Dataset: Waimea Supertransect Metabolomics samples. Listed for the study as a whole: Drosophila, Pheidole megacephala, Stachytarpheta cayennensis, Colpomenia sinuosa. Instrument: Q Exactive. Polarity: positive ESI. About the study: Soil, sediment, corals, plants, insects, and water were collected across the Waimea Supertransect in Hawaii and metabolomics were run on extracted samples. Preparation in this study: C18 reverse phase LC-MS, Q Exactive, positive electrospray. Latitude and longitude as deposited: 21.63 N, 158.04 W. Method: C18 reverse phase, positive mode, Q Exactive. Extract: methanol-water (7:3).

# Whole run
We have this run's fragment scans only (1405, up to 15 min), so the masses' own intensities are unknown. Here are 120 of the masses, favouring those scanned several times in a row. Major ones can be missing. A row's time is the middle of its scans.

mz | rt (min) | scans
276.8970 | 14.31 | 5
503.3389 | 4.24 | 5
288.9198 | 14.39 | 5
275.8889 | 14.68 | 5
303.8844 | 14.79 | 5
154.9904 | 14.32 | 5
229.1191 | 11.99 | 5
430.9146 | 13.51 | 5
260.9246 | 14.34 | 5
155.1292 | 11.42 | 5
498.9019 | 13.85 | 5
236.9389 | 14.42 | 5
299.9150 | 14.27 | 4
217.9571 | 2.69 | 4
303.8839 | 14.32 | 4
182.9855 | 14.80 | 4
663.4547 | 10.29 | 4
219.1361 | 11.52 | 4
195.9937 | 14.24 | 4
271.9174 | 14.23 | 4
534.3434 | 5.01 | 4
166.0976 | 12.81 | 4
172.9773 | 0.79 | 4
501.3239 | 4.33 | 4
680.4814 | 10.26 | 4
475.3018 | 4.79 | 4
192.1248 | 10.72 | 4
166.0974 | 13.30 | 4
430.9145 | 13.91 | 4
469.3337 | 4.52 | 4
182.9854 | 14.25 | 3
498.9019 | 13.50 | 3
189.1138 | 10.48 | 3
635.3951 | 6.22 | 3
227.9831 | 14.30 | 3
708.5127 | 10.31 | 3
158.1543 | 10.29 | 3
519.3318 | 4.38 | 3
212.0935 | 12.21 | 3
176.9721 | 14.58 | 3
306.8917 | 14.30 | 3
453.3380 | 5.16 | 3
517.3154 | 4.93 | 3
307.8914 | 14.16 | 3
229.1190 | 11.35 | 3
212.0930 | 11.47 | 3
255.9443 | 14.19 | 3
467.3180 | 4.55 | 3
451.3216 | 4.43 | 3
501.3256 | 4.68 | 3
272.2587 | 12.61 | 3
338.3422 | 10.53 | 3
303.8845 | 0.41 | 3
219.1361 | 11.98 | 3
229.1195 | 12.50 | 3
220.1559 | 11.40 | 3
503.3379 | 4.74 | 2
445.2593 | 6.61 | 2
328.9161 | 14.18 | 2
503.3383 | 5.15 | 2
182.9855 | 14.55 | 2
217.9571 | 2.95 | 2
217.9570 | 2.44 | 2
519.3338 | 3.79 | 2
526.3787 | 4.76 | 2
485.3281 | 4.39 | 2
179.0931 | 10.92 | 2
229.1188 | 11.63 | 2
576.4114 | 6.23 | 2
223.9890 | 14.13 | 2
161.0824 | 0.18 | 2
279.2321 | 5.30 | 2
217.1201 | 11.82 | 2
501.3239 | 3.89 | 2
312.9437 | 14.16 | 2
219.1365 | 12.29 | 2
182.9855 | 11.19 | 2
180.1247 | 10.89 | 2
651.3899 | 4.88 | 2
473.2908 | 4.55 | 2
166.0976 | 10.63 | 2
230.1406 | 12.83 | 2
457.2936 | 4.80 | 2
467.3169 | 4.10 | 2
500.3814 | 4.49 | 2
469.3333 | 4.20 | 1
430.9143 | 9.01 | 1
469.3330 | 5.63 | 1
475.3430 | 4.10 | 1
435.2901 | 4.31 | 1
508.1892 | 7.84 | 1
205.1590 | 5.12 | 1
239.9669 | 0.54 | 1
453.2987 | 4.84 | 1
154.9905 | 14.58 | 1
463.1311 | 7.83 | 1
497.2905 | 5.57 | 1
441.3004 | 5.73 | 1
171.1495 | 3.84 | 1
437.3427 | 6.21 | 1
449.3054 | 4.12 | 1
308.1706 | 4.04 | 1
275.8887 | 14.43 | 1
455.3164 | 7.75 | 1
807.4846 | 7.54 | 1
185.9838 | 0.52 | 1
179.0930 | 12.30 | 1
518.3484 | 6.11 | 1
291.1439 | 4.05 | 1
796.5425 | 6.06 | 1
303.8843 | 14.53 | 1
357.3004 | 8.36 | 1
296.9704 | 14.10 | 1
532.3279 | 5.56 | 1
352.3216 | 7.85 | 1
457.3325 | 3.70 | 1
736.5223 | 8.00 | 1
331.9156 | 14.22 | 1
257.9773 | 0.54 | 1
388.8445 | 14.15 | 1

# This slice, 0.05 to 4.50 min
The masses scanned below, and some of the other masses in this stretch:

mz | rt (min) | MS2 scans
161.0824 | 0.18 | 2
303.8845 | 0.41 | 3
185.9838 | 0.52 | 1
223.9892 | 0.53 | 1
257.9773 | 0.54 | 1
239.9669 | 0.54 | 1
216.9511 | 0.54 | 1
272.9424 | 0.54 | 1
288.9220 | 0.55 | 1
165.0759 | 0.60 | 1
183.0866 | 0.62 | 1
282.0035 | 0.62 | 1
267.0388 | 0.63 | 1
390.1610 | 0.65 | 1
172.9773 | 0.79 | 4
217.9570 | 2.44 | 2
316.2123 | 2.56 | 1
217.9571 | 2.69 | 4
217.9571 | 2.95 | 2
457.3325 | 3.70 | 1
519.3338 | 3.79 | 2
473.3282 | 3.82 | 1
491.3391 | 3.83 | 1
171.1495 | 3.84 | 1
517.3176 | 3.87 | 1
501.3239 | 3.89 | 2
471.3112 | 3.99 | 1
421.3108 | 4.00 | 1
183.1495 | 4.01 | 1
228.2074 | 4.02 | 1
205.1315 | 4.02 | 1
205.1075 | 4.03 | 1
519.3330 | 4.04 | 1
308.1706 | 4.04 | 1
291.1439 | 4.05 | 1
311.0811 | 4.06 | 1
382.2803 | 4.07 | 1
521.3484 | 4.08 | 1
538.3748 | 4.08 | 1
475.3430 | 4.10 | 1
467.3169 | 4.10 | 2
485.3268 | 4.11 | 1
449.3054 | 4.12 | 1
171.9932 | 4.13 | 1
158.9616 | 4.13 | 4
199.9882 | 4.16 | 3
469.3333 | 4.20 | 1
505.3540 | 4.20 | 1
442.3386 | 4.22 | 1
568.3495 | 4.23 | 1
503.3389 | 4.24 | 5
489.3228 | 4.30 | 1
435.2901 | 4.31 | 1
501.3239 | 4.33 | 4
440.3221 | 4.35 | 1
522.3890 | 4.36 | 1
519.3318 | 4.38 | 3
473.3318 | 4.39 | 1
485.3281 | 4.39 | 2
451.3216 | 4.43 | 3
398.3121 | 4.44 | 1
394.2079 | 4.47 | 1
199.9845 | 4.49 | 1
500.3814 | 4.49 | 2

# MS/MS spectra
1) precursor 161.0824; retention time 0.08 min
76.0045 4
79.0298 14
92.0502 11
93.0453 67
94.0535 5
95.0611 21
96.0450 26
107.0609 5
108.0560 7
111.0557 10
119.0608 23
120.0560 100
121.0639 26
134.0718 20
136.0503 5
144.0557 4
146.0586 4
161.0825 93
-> The ion is C8H9N4+.
Annotated peaks:
  79.0298: C4H3N2+
  92.0502: C6H6N+
  93.0453: C5H5N2+
  95.0611: C5H7N2+
  107.0609: C6H7N2+
  108.0560: C5H6N3+
  119.0608: C7H7N2+
  120.0560: C6H6N3+
  121.0639: C6H7N3+•
  134.0718: C7H8N3+
  161.0825: precursor

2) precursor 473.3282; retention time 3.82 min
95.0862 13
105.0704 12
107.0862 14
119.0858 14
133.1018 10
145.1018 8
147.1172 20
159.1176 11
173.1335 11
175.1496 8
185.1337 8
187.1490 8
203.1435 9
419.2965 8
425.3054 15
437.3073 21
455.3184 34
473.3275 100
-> Best ion formula, uncertain: C29H45O5+.
Annotated peaks:
  95.0862: C7H11+
  105.0704: C8H9+
  107.0862: C8H11+
  119.0858: C9H11+
  133.1018: C10H13+
  145.1018: C11H13+
  147.1172: C11H15+
  159.1176: C12H15+
  173.1335: C13H17+
  175.1496: C13H19+
  185.1337: C14H17+
  187.1490: C14H19+
  203.1435: C14H19O+
  419.2965: C29H39O2+
  425.3054: C28H41O3+
  437.3073: C29H41O3+
  455.3184: C29H43O4+
  473.3275: precursor

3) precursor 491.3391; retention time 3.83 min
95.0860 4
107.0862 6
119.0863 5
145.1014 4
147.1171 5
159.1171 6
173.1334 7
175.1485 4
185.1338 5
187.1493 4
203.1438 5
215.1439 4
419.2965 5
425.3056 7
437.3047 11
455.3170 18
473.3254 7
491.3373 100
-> Best ion formula, uncertain: C29H47O6+.
Annotated peaks:
  95.0860: C7H11+
  107.0862: C8H11+
  119.0863: C9H11+
  145.1014: C11H13+
  147.1171: C11H15+
  159.1171: C12H15+
  173.1334: C13H17+
  175.1485: C13H19+
  185.1338: C14H17+
  187.1493: C14H19+
  203.1438: C14H19O+
  215.1439: C15H19O+
  419.2965: C29H39O2+
  425.3056: C28H41O3+
  455.3170: C29H43O4+
  491.3373: precursor

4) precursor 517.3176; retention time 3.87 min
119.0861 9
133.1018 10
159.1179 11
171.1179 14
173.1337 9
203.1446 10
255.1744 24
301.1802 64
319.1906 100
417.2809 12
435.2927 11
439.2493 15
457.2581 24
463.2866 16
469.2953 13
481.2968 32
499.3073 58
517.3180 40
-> The ion is C30H45O7+.
Ranked candidates:
  Ganoderenic acid c, CC(=CC(=O)CC(C)C(=O)O)C1CC(O)C2(C)C3=C(C(=O)CC12C)C1(C)CCC(O)C(C)(C)C1CC3O as [M+H]+, p=0.07
  CC1(CO)CC(O)C2(C(=O)O)CCC34CC3(C=CC3C5(C)C(O)C(O)C(O)C(C)(CO)C5CCC34C)C2C1 as [M+H-H2O]+, p=0.03
  other, p=0.90
Annotated peaks:
  119.0861: C9H11+
  133.1018: C10H13+
  159.1179: C12H15+
  171.1179: C13H15+
  173.1337: C13H17+
  203.1446: C14H19O+
  255.1744: C18H23O+
  301.1802: C19H25O3+
  319.1906: C19H27O4+
  417.2809: C29H37O2+
  435.2927: C29H39O3+
  439.2493: C27H35O5+
  463.2866: C30H39O4+
  469.2953: C29H41O5+
  481.2968: C30H41O5+
  499.3073: C30H43O6+
  517.3180: precursor

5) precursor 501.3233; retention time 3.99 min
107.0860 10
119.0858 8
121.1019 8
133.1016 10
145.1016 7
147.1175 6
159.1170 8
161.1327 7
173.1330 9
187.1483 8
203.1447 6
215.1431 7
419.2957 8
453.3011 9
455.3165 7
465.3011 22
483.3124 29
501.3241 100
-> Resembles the [M+H-H2O]+ spectrum of Arjungenin (CC1(C)CCC2(C(=O)O)CCC3(C)C(=CCC4C5(C)CC(O)C(O)C(C)(CO)C5CCC43C)C2C1O, m/z 487.3418); the precursor differs by +O -H2. Ion formula C30H45O6+. The link is tentative.
Annotated peaks:
  119.0858: C9H11+
  121.1019: C9H13+
  133.1016: C10H13+
  145.1016: C11H13+
  147.1175: C11H15+
  159.1170: C12H15+
  161.1327: C12H17+
  173.1330: C13H17+
  187.1483: C14H19+
  203.1447: C14H19O+
  215.1431: C15H19O+
  419.2957: C29H39O2+
  453.3011: C29H41O4+
  465.3011: C30H41O4+
  483.3124: C30H43O5+
  501.3241: precursor

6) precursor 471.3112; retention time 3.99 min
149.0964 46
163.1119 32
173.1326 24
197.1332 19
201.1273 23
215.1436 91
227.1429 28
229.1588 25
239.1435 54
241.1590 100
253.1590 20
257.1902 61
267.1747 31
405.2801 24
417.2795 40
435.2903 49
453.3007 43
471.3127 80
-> The ion is C29H43O5+. Class: Steroids and steroid derivatives.
Annotated peaks:
  149.0964: C10H13O+
  163.1119: C11H15O+
  173.1326: C13H17+
  197.1332: C15H17+
  201.1273: C14H17O+
  215.1436: C15H19O+
  229.1588: C16H21O+
  239.1435: C17H19O+
  241.1590: C17H21O+
  253.1590: C18H21O+
  257.1902: C18H25O+
  267.1747: C19H23O+
  405.2801: C28H37O2+
  417.2795: C29H37O2+
  435.2903: C29H39O3+
  453.3007: C29H41O4+
  471.3127: precursor

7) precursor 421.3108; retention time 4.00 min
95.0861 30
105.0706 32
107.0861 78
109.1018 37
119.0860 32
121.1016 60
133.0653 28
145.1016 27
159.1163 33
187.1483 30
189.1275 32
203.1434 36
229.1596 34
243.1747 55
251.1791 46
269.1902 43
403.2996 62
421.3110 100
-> Best ion formula, uncertain: C29H41O2+.
Annotated peaks:
  95.0861: C7H11+
  105.0706: C8H9+
  107.0861: C8H11+
  109.1018: C8H13+
  119.0860: C9H11+
  121.1016: C9H13+
  133.0653: C9H9O+
  145.1016: C11H13+
  187.1483: C14H19+
  189.1275: C13H17O+
  203.1434: C14H19O+
  229.1596: C16H21O+
  243.1747: C17H23O+
  269.1902: C19H25O+
  403.2996: C29H39O+
  421.3110: precursor

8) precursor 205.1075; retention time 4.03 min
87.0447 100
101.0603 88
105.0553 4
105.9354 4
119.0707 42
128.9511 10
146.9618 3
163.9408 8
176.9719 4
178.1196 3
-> Ion C9H17O5+, likely [M+H]+ of C9H16O5; structure open.
Annotated peaks:
  87.0447: C4H7O2+
  101.0603: C5H9O2+
  105.0553: C4H9O3+
  119.0707: C5H11O3+

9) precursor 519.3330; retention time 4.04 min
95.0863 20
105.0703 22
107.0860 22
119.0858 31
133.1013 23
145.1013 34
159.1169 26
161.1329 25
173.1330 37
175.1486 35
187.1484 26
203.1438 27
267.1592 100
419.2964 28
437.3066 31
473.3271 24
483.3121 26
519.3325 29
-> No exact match. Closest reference: Arjungenin, CC1(C)CCC2(C(=O)O)CCC3(C)C(=CCC4C5(C)CC(O)C(O)C(C)(CO)C5CCC43C)C2C1O ([M+H-H2O]+ 487.3418), shifted by +31.9898 (+O2). Ion formula C30H47O7+. The formula is firmer than the structure.
Annotated peaks:
  95.0863: C7H11+
  105.0703: C8H9+
  119.0858: C9H11+
  133.1013: C10H13+
  145.1013: C11H13+
  159.1169: C12H15+
  161.1329: C12H17+
  173.1330: C13H17+
  175.1486: C13H19+
  187.1484: C14H19+
  267.1592: C15H23O4+
  437.3066: C29H41O3+
  473.3271: C29H45O5+
  483.3121: C30H43O5+
  519.3325: precursor

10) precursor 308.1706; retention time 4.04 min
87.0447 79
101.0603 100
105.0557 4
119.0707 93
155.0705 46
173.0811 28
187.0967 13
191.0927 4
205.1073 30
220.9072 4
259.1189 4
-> [M+NH4]+ of C13H22O7; best candidate, uncertain: COC(=O)CC(C)OC(=O)CC(C)OC(=O)CC(C)O. Class: Carboxylic acids and derivatives.
Ranked candidates for C13H22O7 [M+NH4]+:
  COC(=O)CC(C)OC(=O)CC(C)OC(=O)CC(C)O, p=0.51
  other, p=0.49
Annotated peaks:
  87.0447: C4H7O2+
  101.0603: C5H9O2+
  105.0557: C4H9O3+
  119.0707: C5H11O3+
  155.0705: C8H11O3+
  173.0811: C8H13O4+
  187.0967: C9H15O4+
  191.0927: C8H15O5+
  205.1073: C9H17O5+

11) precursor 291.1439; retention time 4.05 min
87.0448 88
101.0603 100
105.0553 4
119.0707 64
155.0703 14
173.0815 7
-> Appears at about the same time as scan 10, and together they fit one molecule, C13H22O7, as [M+NH4]+ there and [M+H]+ here. That would make the ion C13H23O7+.
Ranked candidates for C13H22O7 [M+H]+:
  COC(=O)CC(C)OC(=O)CC(C)OC(=O)CC(C)O, p=0.34
  other, p=0.66
Annotated peaks:
  87.0448: C4H7O2+
  101.0603: C5H9O2+
  119.0707: C5H11O3+
  155.0703: C8H11O3+
  173.0815: C8H13O4+

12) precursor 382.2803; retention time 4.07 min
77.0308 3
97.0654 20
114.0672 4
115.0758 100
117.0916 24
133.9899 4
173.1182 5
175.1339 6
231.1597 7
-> Ion C18H40NO7+, likely [M+NH4]+ of C18H36O7; structure open. Class: Organooxygen compounds.
Ranked candidates for C18H36O7 [M+NH4]+:
  CC(O)COC(C)COC(C)COC(C)COC(C)COCC1CO1 (in silico), p=0.07
  CC(O)COC(C)COCC(C)OCC(C)OCC1COC(C)(C)O1, p=0.04
  CC(=O)COCC(C)OCC(C)OCC(C)OCC(C)OCC(C)O (in silico), p=0.03
  other, p=0.86
Annotated peaks:
  97.0654: C6H9O+
  115.0758: C6H11O2+
  117.0916: C6H13O2+
  173.1182: C9H17O3+
  175.1339: C9H19O3+

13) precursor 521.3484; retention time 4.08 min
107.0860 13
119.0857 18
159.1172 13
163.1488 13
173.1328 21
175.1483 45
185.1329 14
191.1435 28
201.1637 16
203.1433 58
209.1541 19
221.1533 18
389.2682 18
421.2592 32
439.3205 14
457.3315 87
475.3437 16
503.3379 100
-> Ion C30H49O7+, likely [M+H]+ of C30H48O7; structure open.
Annotated peaks:
  107.0860: C8H11+
  119.0857: C9H11+
  159.1172: C12H15+
  163.1488: C12H19+
  173.1328: C13H17+
  175.1483: C13H19+
  185.1329: C14H17+
  191.1435: C13H19O+
  201.1637: C15H21+
  203.1433: C14H19O+
  209.1541: C13H21O2+
  421.2592: C24H37O6+
  457.3315: C29H45O4+
  475.3437: C29H47O5+
  503.3379: C30H47O6+

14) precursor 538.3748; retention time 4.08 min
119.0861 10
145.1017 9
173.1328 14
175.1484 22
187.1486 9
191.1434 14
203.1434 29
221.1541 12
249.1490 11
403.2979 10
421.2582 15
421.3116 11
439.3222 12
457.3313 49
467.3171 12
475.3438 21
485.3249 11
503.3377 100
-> Elutes with scan 13, and the two masses fit one molecule, C30H48O7, as [M+H]+ there and [M+NH4]+ here. That would make the ion C30H52NO7+.
Annotated peaks:
  119.0861: C9H11+
  145.1017: C11H13+
  173.1328: C13H17+
  175.1484: C13H19+
  187.1486: C14H19+
  191.1434: C13H19O+
  203.1434: C14H19O+
  221.1541: C14H21O2+
  249.1490: C15H21O3+
  421.3116: C29H41O2+
  439.3222: C29H43O3+
  457.3313: C29H45O4+
  467.3171: C30H43O4+
  475.3438: C29H47O5+
  503.3377: C30H47O6+

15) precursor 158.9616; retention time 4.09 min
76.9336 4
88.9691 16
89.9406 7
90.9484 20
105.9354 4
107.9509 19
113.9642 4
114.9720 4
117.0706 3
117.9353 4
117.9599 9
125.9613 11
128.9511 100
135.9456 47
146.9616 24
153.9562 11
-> Reads as salt cluster ion.

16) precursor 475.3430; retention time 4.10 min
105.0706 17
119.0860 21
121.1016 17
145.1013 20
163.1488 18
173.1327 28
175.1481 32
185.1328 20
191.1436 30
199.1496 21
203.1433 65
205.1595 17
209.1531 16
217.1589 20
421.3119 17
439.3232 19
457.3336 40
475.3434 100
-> The ion is C29H47O5+.
Annotated peaks:
  105.0706: C8H9+
  119.0860: C9H11+
  121.1016: C9H13+
  145.1013: C11H13+
  163.1488: C12H19+
  173.1327: C13H17+
  175.1481: C13H19+
  185.1328: C14H17+
  191.1436: C13H19O+
  199.1496: C15H19+
  203.1433: C14H19O+
  205.1595: C14H21O+
  217.1589: C15H21O+
  421.3119: C29H41O2+
  439.3232: C29H43O3+
  457.3336: C29H45O4+
  475.3434: precursor

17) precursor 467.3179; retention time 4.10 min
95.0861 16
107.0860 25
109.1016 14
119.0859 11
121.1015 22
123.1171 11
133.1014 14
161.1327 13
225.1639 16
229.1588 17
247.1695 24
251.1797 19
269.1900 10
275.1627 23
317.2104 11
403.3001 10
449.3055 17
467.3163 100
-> Best ion formula, uncertain: C30H43O4+.
Annotated peaks:
  95.0861: C7H11+
  107.0860: C8H11+
  109.1016: C8H13+
  119.0859: C9H11+
  121.1015: C9H13+
  123.1171: C9H15+
  133.1014: C10H13+
  161.1327: C12H17+
  225.1639: C17H21+
  229.1588: C16H21O+
  247.1695: C16H23O2+
  251.1797: C19H23+
  269.1900: C19H25O+
  403.3001: C29H39O+
  449.3055: C30H41O3+
  467.3163: precursor

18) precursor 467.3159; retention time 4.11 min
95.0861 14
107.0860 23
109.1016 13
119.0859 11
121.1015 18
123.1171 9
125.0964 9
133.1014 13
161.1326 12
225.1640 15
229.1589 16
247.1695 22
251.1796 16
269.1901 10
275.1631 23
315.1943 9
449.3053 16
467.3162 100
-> Best ion formula, uncertain: C30H43O4+.
Annotated peaks:
  95.0861: C7H11+
  107.0860: C8H11+
  109.1016: C8H13+
  119.0859: C9H11+
  121.1015: C9H13+
  123.1171: C9H15+
  125.0964: C8H13O+
  133.1014: C10H13+
  161.1326: C12H17+
  225.1640: C17H21+
  229.1589: C16H21O+
  247.1695: C16H23O2+
  251.1796: C19H23+
  269.1901: C19H25O+
  449.3053: C30H41O3+
  467.3162: precursor

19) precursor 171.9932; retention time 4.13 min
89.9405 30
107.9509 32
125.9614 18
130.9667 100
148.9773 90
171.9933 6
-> Reads as inorganic or metal-containing ion.

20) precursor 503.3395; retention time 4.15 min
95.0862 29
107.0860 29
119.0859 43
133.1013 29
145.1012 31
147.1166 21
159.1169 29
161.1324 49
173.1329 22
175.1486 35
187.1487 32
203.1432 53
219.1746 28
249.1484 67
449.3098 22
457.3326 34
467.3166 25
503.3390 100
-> Ion C30H47O6+, likely [M+H]+ of C30H46O6; structure open.
Annotated peaks:
  95.0862: C7H11+
  107.0860: C8H11+
  119.0859: C9H11+
  133.1013: C10H13+
  145.1012: C11H13+
  147.1166: C11H15+
  159.1169: C12H15+
  161.1324: C12H17+
  173.1329: C13H17+
  175.1486: C13H19+
  187.1487: C14H19+
  203.1432: C14H19O+
  219.1746: C15H23O+
  457.3326: C29H45O4+
  467.3166: C30H43O4+
  503.3390: precursor

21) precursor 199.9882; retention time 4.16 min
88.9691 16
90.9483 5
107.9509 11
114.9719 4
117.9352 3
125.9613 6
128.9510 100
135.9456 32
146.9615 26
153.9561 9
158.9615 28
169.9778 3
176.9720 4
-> Reads as inorganic or metal-containing ion.

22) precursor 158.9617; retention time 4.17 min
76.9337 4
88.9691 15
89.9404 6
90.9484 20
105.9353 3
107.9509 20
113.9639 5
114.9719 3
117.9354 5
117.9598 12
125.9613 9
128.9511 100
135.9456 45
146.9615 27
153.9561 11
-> Reads as salt cluster ion.

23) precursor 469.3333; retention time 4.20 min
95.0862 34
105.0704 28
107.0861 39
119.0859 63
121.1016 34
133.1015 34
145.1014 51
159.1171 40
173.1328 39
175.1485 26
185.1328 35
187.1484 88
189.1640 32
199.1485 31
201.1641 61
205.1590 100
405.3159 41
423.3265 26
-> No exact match. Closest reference: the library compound, C=C(C)C1CCC2(C(=O)O)CCC3(C)C(CCC4C5(C)CCC(=O)C(C)(C)C5C(O)CC43C)C12 ([M+H]+ 471.3469), shifted by -2.0157 (-H2). Likely C30H44O4, observed as [M+H]+. Suggests two fewer hydrogens (one more ring or double bond). The link is tentative.
Annotated peaks:
  95.0862: C7H11+
  105.0704: C8H9+
  107.0861: C8H11+
  119.0859: C9H11+
  121.1016: C9H13+
  133.1015: C10H13+
  145.1014: C11H13+
  159.1171: C12H15+
  173.1328: C13H17+
  175.1485: C13H19+
  185.1328: C14H17+
  187.1484: C14H19+
  189.1640: C14H21+
  199.1485: C15H19+
  201.1641: C15H21+
  205.1590: C14H21O+
  405.3159: C29H41O+

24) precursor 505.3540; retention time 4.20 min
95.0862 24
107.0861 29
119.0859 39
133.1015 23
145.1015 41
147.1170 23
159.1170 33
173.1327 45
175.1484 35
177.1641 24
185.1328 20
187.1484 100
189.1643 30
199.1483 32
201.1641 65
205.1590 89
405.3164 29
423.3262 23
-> Ion C30H49O6+, likely [M+H]+ of C30H48O6; structure open. Class: Prenol lipids.
Ranked candidates for C30H48O6 [M+H]+:
  Myrianthic acid, CC1CCC2(C(=O)O)CCC3(C)C(=CCC4C5(C)CC(O)C(O)C(C)(CO)C5CCC43C)C2C1(C)O, p=0.15
  Arjungenin, CC1(C)CCC2(C(=O)O)CCC3(C)C(=CCC4C5(C)CC(O)C(O)C(C)(CO)C5CCC43C)C2C1O, p=0.10
  1,2,3,19-Tetrahydroxyurs-12-en-28-oic acid, CC1CCC2(C(=O)O)CCC3(C)C(=CCC4C5(C)C(O)C(O)C(O)C(C)(C)C5CCC43C)C2C1(C)O, p=0.04
  other, p=0.71
Annotated peaks:
  95.0862: C7H11+
  107.0861: C8H11+
  119.0859: C9H11+
  133.1015: C10H13+
  145.1015: C11H13+
  147.1170: C11H15+
  159.1170: C12H15+
  173.1327: C13H17+
  175.1484: C13H19+
  177.1641: C13H21+
  185.1328: C14H17+
  187.1484: C14H19+
  189.1643: C14H21+
  199.1483: C15H19+
  201.1641: C15H21+
  205.1590: C14H21O+
  405.3164: C29H41O+
  423.3262: C29H43O2+

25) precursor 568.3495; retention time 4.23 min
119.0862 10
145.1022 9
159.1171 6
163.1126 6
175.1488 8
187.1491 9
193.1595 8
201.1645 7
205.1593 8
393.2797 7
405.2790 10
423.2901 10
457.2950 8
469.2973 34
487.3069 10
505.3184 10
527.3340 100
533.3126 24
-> Best ion formula, uncertain: C30H50NO9+. Much of the strong signal is not assigned to this ion.

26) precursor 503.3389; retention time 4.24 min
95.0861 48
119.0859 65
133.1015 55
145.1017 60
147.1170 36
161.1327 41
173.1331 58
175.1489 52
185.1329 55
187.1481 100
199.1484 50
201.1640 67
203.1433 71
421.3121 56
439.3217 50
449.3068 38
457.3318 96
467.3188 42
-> Ion C30H47O6+, likely [M+H]+ of C30H46O6; structure open.
Annotated peaks:
  95.0861: C7H11+
  119.0859: C9H11+
  133.1015: C10H13+
  145.1017: C11H13+
  147.1170: C11H15+
  161.1327: C12H17+
  173.1331: C13H17+
  175.1489: C13H19+
  185.1329: C14H17+
  187.1481: C14H19+
  199.1484: C15H19+
  201.1640: C15H21+
  203.1433: C14H19O+
  421.3121: C29H41O2+
  439.3217: C29H43O3+
  449.3068: C30H41O3+
  457.3318: C29H45O4+
  467.3188: C30H43O4+

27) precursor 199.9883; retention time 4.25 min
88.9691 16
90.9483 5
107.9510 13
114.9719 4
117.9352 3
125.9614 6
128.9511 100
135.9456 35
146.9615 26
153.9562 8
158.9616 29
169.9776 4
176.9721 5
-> Reads as inorganic or metal-containing ion.

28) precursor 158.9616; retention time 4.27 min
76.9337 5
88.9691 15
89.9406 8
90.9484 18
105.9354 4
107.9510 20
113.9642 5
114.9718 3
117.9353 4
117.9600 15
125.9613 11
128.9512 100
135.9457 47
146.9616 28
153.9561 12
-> Reads as salt cluster ion.

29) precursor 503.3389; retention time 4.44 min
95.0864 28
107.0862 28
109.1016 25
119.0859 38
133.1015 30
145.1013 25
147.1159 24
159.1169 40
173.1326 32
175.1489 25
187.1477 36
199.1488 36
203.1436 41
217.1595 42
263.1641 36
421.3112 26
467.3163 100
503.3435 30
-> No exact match. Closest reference: Platicodigenin, CC1(C)CCC2(C(=O)O)C(O)CC3(C)C(=CCC4C5(C)CC(O)C(O)C(CO)(CO)C5CCC43C)C2C1 ([M+H]+ 521.3473), shifted by -18.0106 (-H2O). Ion formula C30H47O6+. The link is tentative.
Annotated peaks:
  95.0864: C7H11+
  107.0862: C8H11+
  109.1016: C8H13+
  119.0859: C9H11+
  133.1015: C10H13+
  145.1013: C11H13+
  159.1169: C12H15+
  173.1326: C13H17+
  175.1489: C13H19+
  199.1488: C15H19+
  203.1436: C14H19O+
  421.3112: C29H41O2+
  467.3163: C30H43O4+
  503.3435: precursor

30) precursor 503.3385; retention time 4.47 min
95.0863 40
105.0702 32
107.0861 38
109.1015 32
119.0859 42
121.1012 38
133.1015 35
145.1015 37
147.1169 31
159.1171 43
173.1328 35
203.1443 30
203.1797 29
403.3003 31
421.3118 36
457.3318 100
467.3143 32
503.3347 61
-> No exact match. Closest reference: Asiatic Acid, CC1CCC2(C(=O)O)CCC3(C)C(=CCC4C5(C)CC(O)C(O)C(C)(CO)C5CCC43C)C2C1C ([M+H-H2O]+ 471.3469), shifted by +31.9898 (+O2). Ion formula C30H47O6+. The link is tentative.
Annotated peaks:
  95.0863: C7H11+
  105.0702: C8H9+
  107.0861: C8H11+
  109.1015: C8H13+
  119.0859: C9H11+
  121.1012: C9H13+
  133.1015: C10H13+
  145.1015: C11H13+
  147.1169: C11H15+
  159.1171: C12H15+
  173.1328: C13H17+
  203.1797: C15H23+
  457.3318: C29H45O4+
  503.3347: precursor

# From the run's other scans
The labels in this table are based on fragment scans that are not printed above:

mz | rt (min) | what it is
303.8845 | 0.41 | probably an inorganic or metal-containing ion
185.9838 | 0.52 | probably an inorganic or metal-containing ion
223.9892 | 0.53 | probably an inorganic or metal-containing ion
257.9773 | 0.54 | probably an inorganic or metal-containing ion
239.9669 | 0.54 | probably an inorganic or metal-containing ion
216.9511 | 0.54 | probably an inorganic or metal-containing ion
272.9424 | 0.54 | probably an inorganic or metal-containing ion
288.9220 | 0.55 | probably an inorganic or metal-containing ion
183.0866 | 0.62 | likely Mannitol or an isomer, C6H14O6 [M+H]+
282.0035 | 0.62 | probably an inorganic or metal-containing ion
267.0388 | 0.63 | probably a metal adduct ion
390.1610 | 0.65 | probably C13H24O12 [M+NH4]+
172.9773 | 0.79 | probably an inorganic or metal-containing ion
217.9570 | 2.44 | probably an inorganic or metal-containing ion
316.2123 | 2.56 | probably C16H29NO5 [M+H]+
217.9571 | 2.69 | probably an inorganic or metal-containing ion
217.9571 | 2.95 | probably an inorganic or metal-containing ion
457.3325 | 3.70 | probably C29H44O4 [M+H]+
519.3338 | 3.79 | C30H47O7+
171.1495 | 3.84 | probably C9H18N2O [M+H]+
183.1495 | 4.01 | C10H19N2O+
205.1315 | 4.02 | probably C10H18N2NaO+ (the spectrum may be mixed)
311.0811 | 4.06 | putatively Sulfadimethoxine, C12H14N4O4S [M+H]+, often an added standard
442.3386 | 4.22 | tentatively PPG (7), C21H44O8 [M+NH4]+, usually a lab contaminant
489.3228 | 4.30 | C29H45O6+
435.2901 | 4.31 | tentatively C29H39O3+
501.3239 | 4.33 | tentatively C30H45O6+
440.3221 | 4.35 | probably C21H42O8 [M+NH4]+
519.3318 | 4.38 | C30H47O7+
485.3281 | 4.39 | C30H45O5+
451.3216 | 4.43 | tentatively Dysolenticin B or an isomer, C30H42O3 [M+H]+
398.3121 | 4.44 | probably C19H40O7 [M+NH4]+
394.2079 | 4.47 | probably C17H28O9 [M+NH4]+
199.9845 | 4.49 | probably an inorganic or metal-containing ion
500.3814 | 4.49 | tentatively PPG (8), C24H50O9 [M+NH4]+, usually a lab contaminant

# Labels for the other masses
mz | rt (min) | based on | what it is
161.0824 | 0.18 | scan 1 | C8H9N4+
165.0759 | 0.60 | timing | probably [M+H-H2O]+ of the molecule that gives 183.0866 (likely Mannitol or an isomer)
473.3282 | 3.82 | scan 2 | tentatively C29H45O5+
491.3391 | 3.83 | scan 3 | tentatively C29H47O6+
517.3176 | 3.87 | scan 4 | C30H45O7+
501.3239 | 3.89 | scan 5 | C30H45O6+
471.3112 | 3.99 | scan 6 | C29H43O5+
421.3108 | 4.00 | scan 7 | tentatively C29H41O2+
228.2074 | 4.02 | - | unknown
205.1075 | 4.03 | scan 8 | probably C9H16O5 [M+H]+
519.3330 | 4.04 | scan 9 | C30H47O7+
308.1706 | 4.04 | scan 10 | tentatively COC(=O)CC(C)OC(=O)CC(C)OC(=O)CC(C)O, C13H22O7 [M+NH4]+
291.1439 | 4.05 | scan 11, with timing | probably [M+H]+ of the molecule that gives 308.1706 (tentatively COC(=O)CC(C)OC(=O)CC(C)OC(=O)CC(C)O)
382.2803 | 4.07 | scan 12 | probably C18H36O7 [M+NH4]+
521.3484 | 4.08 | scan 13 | probably C30H48O7 [M+H]+
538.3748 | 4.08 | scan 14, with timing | probably [M+NH4]+ of the molecule that gives 521.3484 (C30H48O7)
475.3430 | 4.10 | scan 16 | C29H47O5+
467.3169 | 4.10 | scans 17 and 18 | tentatively C30H43O4+
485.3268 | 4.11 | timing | probably [M+H-2H2O]+ of the molecule that gives 521.3484 (C30H48O7)
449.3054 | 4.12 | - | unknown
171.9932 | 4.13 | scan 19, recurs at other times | probably an inorganic or metal-containing ion (perhaps background, or a peak's tail)
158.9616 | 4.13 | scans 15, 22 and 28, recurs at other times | probably a salt cluster ion (perhaps background, or a peak's tail)
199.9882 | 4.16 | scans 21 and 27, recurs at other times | probably an inorganic or metal-containing ion (perhaps background, or a peak's tail)
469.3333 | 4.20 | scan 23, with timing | probably [M+H-2H2O]+ of the molecule that gives 505.3540 (C30H48O6)
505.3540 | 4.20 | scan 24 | probably C30H48O6 [M+H]+
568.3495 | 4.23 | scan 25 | tentatively C30H50NO9+ (the spectrum may be mixed)
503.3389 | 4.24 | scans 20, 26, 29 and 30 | probably C30H46O6 [M+H]+
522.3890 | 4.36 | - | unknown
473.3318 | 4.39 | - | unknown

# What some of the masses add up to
- At 0.62 min, 2 masses probably come from one molecule, likely Mannitol or an isomer (C6H14O6): 183.0866 [M+H]+ and 165.0759 [M+H-H2O]+.
- At 4.04 min, 2 masses probably come from one molecule, tentatively COC(=O)CC(C)OC(=O)CC(C)OC(=O)CC(C)O (C13H22O7): 308.1706 [M+NH4]+ and 291.1439 [M+H]+.
- At 4.08 min, 3 masses probably come from one molecule, C30H48O7: 521.3484 [M+H]+, 538.3748 [M+NH4]+ and 485.3268 [M+H-2H2O]+.
- At 4.20 min, 2 masses probably come from one molecule, C30H48O6: 505.3540 [M+H]+ and 469.3333 [M+H-2H2O]+.